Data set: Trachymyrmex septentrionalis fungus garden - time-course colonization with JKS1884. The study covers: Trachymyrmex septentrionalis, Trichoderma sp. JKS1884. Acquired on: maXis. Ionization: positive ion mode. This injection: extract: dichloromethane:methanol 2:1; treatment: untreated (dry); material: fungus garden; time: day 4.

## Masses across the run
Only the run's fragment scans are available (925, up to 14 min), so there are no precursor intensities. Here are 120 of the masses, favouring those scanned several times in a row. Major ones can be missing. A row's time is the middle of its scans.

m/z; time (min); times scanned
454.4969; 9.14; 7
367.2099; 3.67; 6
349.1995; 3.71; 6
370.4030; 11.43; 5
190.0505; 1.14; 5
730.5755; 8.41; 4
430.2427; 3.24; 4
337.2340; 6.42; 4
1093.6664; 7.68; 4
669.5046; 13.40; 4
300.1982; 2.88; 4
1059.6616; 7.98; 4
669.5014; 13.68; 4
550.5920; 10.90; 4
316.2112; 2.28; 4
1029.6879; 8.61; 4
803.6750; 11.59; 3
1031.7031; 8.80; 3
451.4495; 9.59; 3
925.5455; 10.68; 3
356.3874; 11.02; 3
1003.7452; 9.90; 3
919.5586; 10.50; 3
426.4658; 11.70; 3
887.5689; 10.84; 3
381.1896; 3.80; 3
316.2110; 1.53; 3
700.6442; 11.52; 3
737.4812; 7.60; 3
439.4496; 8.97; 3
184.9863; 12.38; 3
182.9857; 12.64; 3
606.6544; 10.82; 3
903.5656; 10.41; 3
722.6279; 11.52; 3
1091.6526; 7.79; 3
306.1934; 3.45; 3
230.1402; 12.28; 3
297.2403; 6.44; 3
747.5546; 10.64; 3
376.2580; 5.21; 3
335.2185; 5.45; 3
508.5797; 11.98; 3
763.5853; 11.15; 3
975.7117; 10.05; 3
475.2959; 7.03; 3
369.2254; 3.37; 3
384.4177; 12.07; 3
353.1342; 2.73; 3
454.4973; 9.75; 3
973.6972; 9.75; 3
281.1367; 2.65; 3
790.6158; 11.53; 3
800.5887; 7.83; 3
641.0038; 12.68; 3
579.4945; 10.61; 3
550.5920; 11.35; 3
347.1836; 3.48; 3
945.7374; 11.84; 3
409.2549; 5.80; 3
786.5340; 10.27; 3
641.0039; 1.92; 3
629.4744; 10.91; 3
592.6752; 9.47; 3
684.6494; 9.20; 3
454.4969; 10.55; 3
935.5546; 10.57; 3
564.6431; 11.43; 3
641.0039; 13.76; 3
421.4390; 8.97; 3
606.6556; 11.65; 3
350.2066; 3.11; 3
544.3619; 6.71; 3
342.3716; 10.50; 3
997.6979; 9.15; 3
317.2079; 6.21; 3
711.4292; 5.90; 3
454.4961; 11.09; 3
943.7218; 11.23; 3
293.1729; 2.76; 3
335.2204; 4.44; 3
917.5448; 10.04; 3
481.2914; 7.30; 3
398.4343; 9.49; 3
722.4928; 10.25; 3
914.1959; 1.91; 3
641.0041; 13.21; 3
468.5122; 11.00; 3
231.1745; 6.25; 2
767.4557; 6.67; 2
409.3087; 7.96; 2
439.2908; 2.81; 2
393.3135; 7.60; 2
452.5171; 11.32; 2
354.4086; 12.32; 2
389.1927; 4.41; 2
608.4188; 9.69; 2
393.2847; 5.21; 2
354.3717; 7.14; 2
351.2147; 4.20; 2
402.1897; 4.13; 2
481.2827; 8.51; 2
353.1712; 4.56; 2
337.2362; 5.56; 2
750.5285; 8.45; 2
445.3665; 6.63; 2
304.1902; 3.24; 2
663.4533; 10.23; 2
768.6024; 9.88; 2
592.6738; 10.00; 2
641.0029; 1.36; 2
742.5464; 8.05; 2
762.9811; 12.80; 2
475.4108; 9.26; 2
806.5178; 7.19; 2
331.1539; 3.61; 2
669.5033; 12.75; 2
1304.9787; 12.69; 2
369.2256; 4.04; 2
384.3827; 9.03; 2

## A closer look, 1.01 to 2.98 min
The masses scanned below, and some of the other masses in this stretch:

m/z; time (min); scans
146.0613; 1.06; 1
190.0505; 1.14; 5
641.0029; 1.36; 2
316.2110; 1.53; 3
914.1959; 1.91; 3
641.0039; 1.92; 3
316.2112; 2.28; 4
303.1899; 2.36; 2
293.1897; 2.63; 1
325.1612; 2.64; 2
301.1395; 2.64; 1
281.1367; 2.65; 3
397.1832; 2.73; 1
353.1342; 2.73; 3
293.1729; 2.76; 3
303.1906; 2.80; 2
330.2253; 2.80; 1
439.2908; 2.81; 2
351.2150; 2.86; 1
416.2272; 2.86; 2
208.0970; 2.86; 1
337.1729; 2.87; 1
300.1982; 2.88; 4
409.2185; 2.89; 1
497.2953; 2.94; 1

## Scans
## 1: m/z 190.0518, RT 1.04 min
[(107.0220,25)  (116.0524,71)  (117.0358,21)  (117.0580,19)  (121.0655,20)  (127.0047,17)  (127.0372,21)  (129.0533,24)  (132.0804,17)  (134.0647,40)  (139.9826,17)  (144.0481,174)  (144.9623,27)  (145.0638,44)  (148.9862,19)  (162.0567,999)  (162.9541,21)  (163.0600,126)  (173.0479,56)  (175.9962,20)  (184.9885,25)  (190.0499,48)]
Tentative composition C7H12NO3S+. The call may need more than this one scan.

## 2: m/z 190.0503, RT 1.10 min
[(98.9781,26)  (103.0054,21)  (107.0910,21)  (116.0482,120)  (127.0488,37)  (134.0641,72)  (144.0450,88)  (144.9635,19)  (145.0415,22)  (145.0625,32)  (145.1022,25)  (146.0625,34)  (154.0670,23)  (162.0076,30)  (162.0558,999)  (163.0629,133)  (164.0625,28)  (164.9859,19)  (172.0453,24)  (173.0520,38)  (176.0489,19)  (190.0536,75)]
C10H8NO3+; most likely C10H7NO3 as [M+H]+. No structure assigned. This scan alone may not settle the call.
Ranked candidates for C10H7NO3 [M+H]+: Kynurenic acid, O=C(O)c1cc(=O)c2ccccc2[nH]1 (23%); 8-hydroxy-2-quinolinecarboxylic acid, O=C(O)c1ccc2cccc(O)c2n1 (6%); not listed (71%)
Peak assignments: 144.0450 = C9H6NO+ (CH2O2 lost); 162.0558 = C9H8NO2+ (CO lost)

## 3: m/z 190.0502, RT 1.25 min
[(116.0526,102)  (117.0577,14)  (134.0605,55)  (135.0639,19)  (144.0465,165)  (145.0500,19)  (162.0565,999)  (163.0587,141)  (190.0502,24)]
Tentative composition C10H8NO3+. This scan alone may not settle the call.
Ranked candidates for C10H7NO3 [M+H]+: Kynurenic acid, O=C(O)c1cc(=O)c2ccccc2[nH]1 (15%); 8-hydroxy-2-quinolinecarboxylic acid, O=C(O)c1ccc2cccc(O)c2n1 (4%); not listed (81%)
Peak assignments: 134.0605 = C8H8NO+ (C2O2 lost); 162.0565 = C9H8NO2+ (CO lost); 190.0502 = C10H8NO3+ (precursor)

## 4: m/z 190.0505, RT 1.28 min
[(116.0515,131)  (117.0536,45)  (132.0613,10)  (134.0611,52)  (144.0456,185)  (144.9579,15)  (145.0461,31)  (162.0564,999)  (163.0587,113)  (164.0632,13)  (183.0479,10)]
[M+H]+ of C10H7NO3, probably Kynurenic acid, O=C(O)c1cc(=O)c2ccccc2[nH]1. Class: Quinolines and derivatives.
Ranked candidates for C10H7NO3 [M+H]+: Kynurenic acid, O=C(O)c1cc(=O)c2ccccc2[nH]1 (80%); 8-hydroxy-2-quinolinecarboxylic acid, O=C(O)c1ccc2cccc(O)c2n1 (5%); not listed (15%)
Peak assignments: 134.0611 = C8H8NO+ (C2O2 lost); 144.0456 = C9H6NO+ (CH2O2 lost); 162.0564 = C9H8NO2+ (CO lost)

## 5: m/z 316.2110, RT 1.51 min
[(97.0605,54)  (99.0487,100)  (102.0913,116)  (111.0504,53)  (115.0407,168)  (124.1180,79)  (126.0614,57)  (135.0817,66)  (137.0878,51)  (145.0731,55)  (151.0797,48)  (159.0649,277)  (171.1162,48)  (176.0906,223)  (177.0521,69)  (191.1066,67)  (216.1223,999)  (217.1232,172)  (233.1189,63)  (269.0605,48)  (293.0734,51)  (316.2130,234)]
The ion is C16H30NO5+. This scan alone may not settle the call.

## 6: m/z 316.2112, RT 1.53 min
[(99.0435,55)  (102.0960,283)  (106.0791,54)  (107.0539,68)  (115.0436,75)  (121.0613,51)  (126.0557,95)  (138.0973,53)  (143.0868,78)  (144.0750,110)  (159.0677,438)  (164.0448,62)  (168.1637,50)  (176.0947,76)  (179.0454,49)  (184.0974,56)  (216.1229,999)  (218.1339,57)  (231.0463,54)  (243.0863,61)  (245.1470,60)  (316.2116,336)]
C16H30NO5+; most likely C16H29NO5 as [M+H]+. No structure assigned.
Ranked candidates: COC(=O)CCC(=O)OCCN1C(C)(C)CC(O)CC1(C)C as [M+H]+ (37%); C=C(CC(=O)OC)OOCCN1C(C)(C)CC(O)CC1(C)C as [M+H]+ (21%); Artemether, COC1OC2OC3(C)CCC4C(C)CCC(C1C)C24OO3 as [M+NH4]+ (7%); COC(=O)CCC(=O)OCCN1C(C)(C)CCC(O)C1(C)C as [M+H]+ (7%); not listed (28%)
Peak assignments: 99.0435 = C5H7O2+; 126.0557 = C6H8NO2+; 143.0868 = C11H11+; 159.0677 = C10H9NO+•; 184.0974 = C9H14NO3+; 216.1229 = C10H18NO4+; 316.2116 = C16H30NO5+ (precursor)

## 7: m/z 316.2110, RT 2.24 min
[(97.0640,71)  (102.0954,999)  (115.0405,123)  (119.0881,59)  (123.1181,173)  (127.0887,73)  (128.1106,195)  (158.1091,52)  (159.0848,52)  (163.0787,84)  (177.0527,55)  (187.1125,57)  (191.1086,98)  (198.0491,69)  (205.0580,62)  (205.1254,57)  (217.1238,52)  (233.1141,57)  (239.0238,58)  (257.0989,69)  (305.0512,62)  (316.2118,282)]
The ion is C16H30NO5+. This scan alone may not settle the call. Much of the strong signal is not assigned to this ion.

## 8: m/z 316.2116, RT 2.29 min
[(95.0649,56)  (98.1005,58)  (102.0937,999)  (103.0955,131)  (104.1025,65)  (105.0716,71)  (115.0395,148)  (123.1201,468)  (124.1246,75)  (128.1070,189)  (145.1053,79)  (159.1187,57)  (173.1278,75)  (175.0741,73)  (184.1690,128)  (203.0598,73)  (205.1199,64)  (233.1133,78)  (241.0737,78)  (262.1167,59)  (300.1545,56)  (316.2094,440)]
Tentative composition C16H30NO5+. This scan alone may not settle the call. Much of the strong signal is not assigned to this ion.

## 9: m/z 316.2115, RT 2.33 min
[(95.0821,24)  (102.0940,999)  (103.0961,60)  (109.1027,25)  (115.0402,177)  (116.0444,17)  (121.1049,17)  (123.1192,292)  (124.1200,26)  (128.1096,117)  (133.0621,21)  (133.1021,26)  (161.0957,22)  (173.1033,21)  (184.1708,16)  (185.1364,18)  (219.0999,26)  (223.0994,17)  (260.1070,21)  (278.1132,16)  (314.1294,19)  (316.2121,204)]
Tentative composition C16H30NO5+. This scan alone may not settle the call. Much of the strong signal is not assigned to this ion.

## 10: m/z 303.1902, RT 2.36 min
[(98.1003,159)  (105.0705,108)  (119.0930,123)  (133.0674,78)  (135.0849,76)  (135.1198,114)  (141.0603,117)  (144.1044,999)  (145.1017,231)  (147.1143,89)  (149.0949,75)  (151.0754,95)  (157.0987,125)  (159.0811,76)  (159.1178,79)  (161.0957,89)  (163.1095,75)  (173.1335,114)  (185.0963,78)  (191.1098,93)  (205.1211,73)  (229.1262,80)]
Tentative composition C14H27N2O5+. This scan alone may not settle the call. Much of the strong signal is not assigned to this ion.

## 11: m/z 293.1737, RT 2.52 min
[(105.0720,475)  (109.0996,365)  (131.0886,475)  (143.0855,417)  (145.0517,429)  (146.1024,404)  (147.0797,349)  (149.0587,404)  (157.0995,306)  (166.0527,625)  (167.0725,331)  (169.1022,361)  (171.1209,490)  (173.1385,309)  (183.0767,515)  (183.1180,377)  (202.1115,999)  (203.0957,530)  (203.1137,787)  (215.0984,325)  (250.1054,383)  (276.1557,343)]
Losses from the precursor: C3H9NO2 to 202.1115. Low-mass fragments fit 143.0855 C11H11+. Formula: undetermined. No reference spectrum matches.

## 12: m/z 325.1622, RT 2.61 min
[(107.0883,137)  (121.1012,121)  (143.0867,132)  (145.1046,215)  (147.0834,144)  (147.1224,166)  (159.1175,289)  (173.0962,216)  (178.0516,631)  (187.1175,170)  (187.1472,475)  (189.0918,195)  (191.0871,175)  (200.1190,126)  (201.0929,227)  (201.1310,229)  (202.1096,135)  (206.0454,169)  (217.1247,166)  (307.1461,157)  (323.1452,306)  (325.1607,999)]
Low-mass fragments fit 159.1175 C12H15+, 143.0867 C11H11+, 121.1012 C9H13+. Formula: undetermined. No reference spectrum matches.

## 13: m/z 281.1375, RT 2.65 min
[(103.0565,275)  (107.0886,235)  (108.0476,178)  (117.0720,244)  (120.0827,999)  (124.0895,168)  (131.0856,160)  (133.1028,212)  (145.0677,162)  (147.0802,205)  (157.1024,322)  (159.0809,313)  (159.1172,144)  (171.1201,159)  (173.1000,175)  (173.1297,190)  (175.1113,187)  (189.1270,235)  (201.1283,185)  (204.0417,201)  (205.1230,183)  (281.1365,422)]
Low-mass fragments fit 159.1172 C12H15+, 157.1024 C12H13+, 131.0856 C10H11+. Formula: undetermined. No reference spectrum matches.

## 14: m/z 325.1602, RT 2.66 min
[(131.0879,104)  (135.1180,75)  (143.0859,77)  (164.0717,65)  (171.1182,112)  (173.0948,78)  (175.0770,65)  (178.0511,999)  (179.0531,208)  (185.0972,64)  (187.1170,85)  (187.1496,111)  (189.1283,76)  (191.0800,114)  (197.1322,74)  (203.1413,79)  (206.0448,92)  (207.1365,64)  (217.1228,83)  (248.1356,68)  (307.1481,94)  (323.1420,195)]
Tentative composition C15H26NaO6+. The call may need more than this one scan. Much of the strong signal is not assigned to this ion.

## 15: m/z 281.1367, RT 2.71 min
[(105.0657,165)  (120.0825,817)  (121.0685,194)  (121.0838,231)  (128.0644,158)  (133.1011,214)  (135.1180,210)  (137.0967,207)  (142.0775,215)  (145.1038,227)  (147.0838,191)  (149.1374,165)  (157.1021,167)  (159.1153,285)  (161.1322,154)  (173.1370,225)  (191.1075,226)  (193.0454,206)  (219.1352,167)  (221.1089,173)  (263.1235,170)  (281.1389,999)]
Low-mass fragments fit 157.1021 C12H13+, 135.1180 C10H15+, 133.1011 C10H13+, 105.0657 C3H9N2O2+. Formula: undetermined. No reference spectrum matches.

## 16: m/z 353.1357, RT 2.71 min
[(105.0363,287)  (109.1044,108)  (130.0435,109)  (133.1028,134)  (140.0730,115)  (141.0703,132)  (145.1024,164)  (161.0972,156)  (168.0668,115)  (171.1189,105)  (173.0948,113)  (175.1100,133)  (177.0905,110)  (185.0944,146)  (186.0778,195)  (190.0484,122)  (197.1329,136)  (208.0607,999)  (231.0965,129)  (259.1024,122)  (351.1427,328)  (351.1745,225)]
Low-mass fragments fit 168.0668 C8H10NO3+, 145.1024 C11H13+, 141.0703 C11H9+, 133.1028 C10H13+. Formula: undetermined. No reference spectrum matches.

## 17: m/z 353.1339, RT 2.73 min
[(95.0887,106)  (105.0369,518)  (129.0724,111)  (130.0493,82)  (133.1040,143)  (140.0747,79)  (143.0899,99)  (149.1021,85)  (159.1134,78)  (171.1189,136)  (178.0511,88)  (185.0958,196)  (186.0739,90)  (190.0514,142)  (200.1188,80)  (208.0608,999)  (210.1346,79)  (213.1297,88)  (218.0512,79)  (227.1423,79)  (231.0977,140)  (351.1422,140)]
Low-mass fragments fit 171.1189 C13H15+. Formula: undetermined. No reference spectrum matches.

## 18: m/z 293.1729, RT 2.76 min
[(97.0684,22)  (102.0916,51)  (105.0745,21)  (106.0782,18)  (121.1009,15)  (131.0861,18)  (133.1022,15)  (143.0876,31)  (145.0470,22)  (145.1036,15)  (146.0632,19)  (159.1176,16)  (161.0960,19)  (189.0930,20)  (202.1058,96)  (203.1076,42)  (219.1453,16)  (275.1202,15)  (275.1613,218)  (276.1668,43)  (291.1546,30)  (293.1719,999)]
Formula: undetermined. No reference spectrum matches.

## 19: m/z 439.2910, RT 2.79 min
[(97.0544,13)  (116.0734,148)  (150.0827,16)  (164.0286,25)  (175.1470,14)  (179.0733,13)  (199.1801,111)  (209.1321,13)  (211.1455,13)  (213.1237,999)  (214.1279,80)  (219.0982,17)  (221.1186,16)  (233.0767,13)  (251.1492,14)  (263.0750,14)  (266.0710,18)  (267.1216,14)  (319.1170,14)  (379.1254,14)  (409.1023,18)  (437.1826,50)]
C22H39N4O5+; most likely C22H38N4O5 as [M+H]+. No structure assigned. Class: Polypeptides. This scan alone may not settle the call.
Ranked candidates for C22H38N4O5 [M+H]+: CCC(C)C(N)C(=O)NC(CC(C)C)C(=O)N1CCCC1C(=O)N1CCCC1C(=O)O (13%); CCC(C)C(NC(=O)C(N)CC(C)C)C(=O)N1CCCC1C(=O)N1CCCC1C(=O)O (in silico) (5%); CC(C)CC(N)C(=O)NC(CC(C)C)C(=O)N1CCCC1C(=O)N1CCCC1C(=O)O (in silico) (4%); CCC(C)C(N)C(=O)NC(C(=O)N1CCCC1C(=O)N1CCCC1C(=O)O)C(C)CC (in silico) (4%); not listed (74%)
Peak assignments: 213.1237 = C10H17N2O3+

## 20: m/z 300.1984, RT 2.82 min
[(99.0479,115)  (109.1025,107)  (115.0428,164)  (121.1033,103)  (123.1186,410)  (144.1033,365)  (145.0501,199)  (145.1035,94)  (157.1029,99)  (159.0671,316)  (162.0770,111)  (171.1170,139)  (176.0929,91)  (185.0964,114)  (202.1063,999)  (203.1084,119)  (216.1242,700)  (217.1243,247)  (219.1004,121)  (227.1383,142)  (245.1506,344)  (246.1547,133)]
Low-mass fragments fit 157.1029 C12H13+, 144.1033 C7H14NO2+, 109.1025 C8H13+. Formula: undetermined. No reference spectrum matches.

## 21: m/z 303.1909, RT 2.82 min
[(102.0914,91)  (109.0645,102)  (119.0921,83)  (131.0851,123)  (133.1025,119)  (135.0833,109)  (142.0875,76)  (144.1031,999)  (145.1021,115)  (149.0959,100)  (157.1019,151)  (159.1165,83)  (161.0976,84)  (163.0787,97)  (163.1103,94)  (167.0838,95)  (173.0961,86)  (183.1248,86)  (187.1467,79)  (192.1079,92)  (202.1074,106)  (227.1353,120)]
Tentative composition C14H27N2O5+. This scan alone may not settle the call.
Peak assignments: 102.0914 = C5H12NO+; 109.0645 = C7H9O+; 131.0851 = C10H11+; 133.1025 = C10H13+; 142.0875 = C7H12NO2+; 144.1031 = C7H14NO2+; 145.1021 = C11H13+; 149.0959 = C10H13O+; 157.1019 = C12H13+; 161.0976 = C11H13O+; 173.0961 = C12H13O+; 202.1074 = C9H16NO4+

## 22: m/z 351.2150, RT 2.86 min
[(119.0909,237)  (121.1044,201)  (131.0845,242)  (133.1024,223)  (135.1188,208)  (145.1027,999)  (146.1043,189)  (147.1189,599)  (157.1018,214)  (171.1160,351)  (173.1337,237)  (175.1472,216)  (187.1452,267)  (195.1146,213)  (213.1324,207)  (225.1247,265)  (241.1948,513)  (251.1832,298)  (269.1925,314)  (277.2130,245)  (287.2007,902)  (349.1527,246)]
Losses from the precursor: CH2O2 + H2O to 287.2007. Low-mass fragments fit 173.1337 C13H17+, 157.1018 C12H13+, 145.1027 C11H13+, 133.1024 C10H13+. Formula: undetermined. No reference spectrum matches.

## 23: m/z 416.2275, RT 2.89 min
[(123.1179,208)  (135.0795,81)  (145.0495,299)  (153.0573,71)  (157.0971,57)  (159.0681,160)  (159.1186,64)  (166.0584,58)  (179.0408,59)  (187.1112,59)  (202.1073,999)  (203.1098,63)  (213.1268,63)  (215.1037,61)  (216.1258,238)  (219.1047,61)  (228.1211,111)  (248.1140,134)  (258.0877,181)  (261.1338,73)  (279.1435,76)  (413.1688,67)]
C20H34NO8+; most likely C20H33NO8 as [M+H]+. No structure assigned. This scan alone may not settle the call.
Peak assignments: 123.1179 = C9H15+; 145.0495 = C6H9O4+; 159.0681 = C10H9NO+•; 159.1186 = C12H15+; 202.1073 = C9H16NO4+; 248.1140 = C10H18NO6+; 261.1338 = C12H21O6+; 279.1435 = C12H23O7+

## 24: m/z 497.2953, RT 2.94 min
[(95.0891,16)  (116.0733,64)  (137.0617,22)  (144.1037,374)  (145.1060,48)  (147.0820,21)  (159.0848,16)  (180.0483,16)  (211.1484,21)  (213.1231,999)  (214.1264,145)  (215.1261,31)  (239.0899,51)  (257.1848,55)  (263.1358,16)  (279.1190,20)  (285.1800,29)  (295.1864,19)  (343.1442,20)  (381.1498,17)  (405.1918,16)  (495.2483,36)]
C24H41N4O7+; most likely C24H40N4O7 as [M+H]+. No structure assigned. Class: Polypeptides.
Peak assignments: 144.1037 = C7H14NO2+; 213.1231 = C10H17N2O3+; 239.0899 = C7H15N2O7+

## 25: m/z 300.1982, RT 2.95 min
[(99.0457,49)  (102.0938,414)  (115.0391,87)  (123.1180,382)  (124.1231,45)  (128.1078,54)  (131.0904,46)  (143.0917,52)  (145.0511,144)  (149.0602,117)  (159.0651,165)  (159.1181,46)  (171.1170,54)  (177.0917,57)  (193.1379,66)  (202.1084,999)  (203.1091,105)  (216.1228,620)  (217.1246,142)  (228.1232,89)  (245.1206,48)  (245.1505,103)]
Low-mass fragments fit 123.1180 C9H15+. Formula: undetermined. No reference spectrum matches.

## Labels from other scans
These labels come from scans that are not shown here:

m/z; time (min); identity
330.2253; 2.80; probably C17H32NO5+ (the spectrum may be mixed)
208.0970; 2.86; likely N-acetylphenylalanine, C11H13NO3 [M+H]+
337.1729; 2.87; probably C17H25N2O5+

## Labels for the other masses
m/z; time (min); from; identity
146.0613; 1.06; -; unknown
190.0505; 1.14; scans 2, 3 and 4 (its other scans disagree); likely Kynurenic acid, C10H7NO3 [M+H]+
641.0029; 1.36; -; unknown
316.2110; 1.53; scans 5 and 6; probably C16H29NO5 [M+H]+
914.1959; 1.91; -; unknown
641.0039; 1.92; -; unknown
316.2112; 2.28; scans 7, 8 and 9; probably C16H30NO5+ (the spectrum may be mixed)
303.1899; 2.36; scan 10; tentatively C14H27N2O5+ (the spectrum may be mixed)
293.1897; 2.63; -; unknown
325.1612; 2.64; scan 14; tentatively C15H26NaO6+ (the spectrum may be mixed)
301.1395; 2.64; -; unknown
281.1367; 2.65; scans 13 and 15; unknown
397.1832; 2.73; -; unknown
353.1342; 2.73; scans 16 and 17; unknown
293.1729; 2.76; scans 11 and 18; unknown
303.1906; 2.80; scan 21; tentatively C14H27N2O5+
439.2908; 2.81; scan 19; probably C22H38N4O5 [M+H]+
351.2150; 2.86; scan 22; unknown
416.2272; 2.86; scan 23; probably C20H33NO8 [M+H]+
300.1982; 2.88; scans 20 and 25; unknown
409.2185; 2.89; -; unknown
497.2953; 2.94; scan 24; probably C24H40N4O7 [M+H]+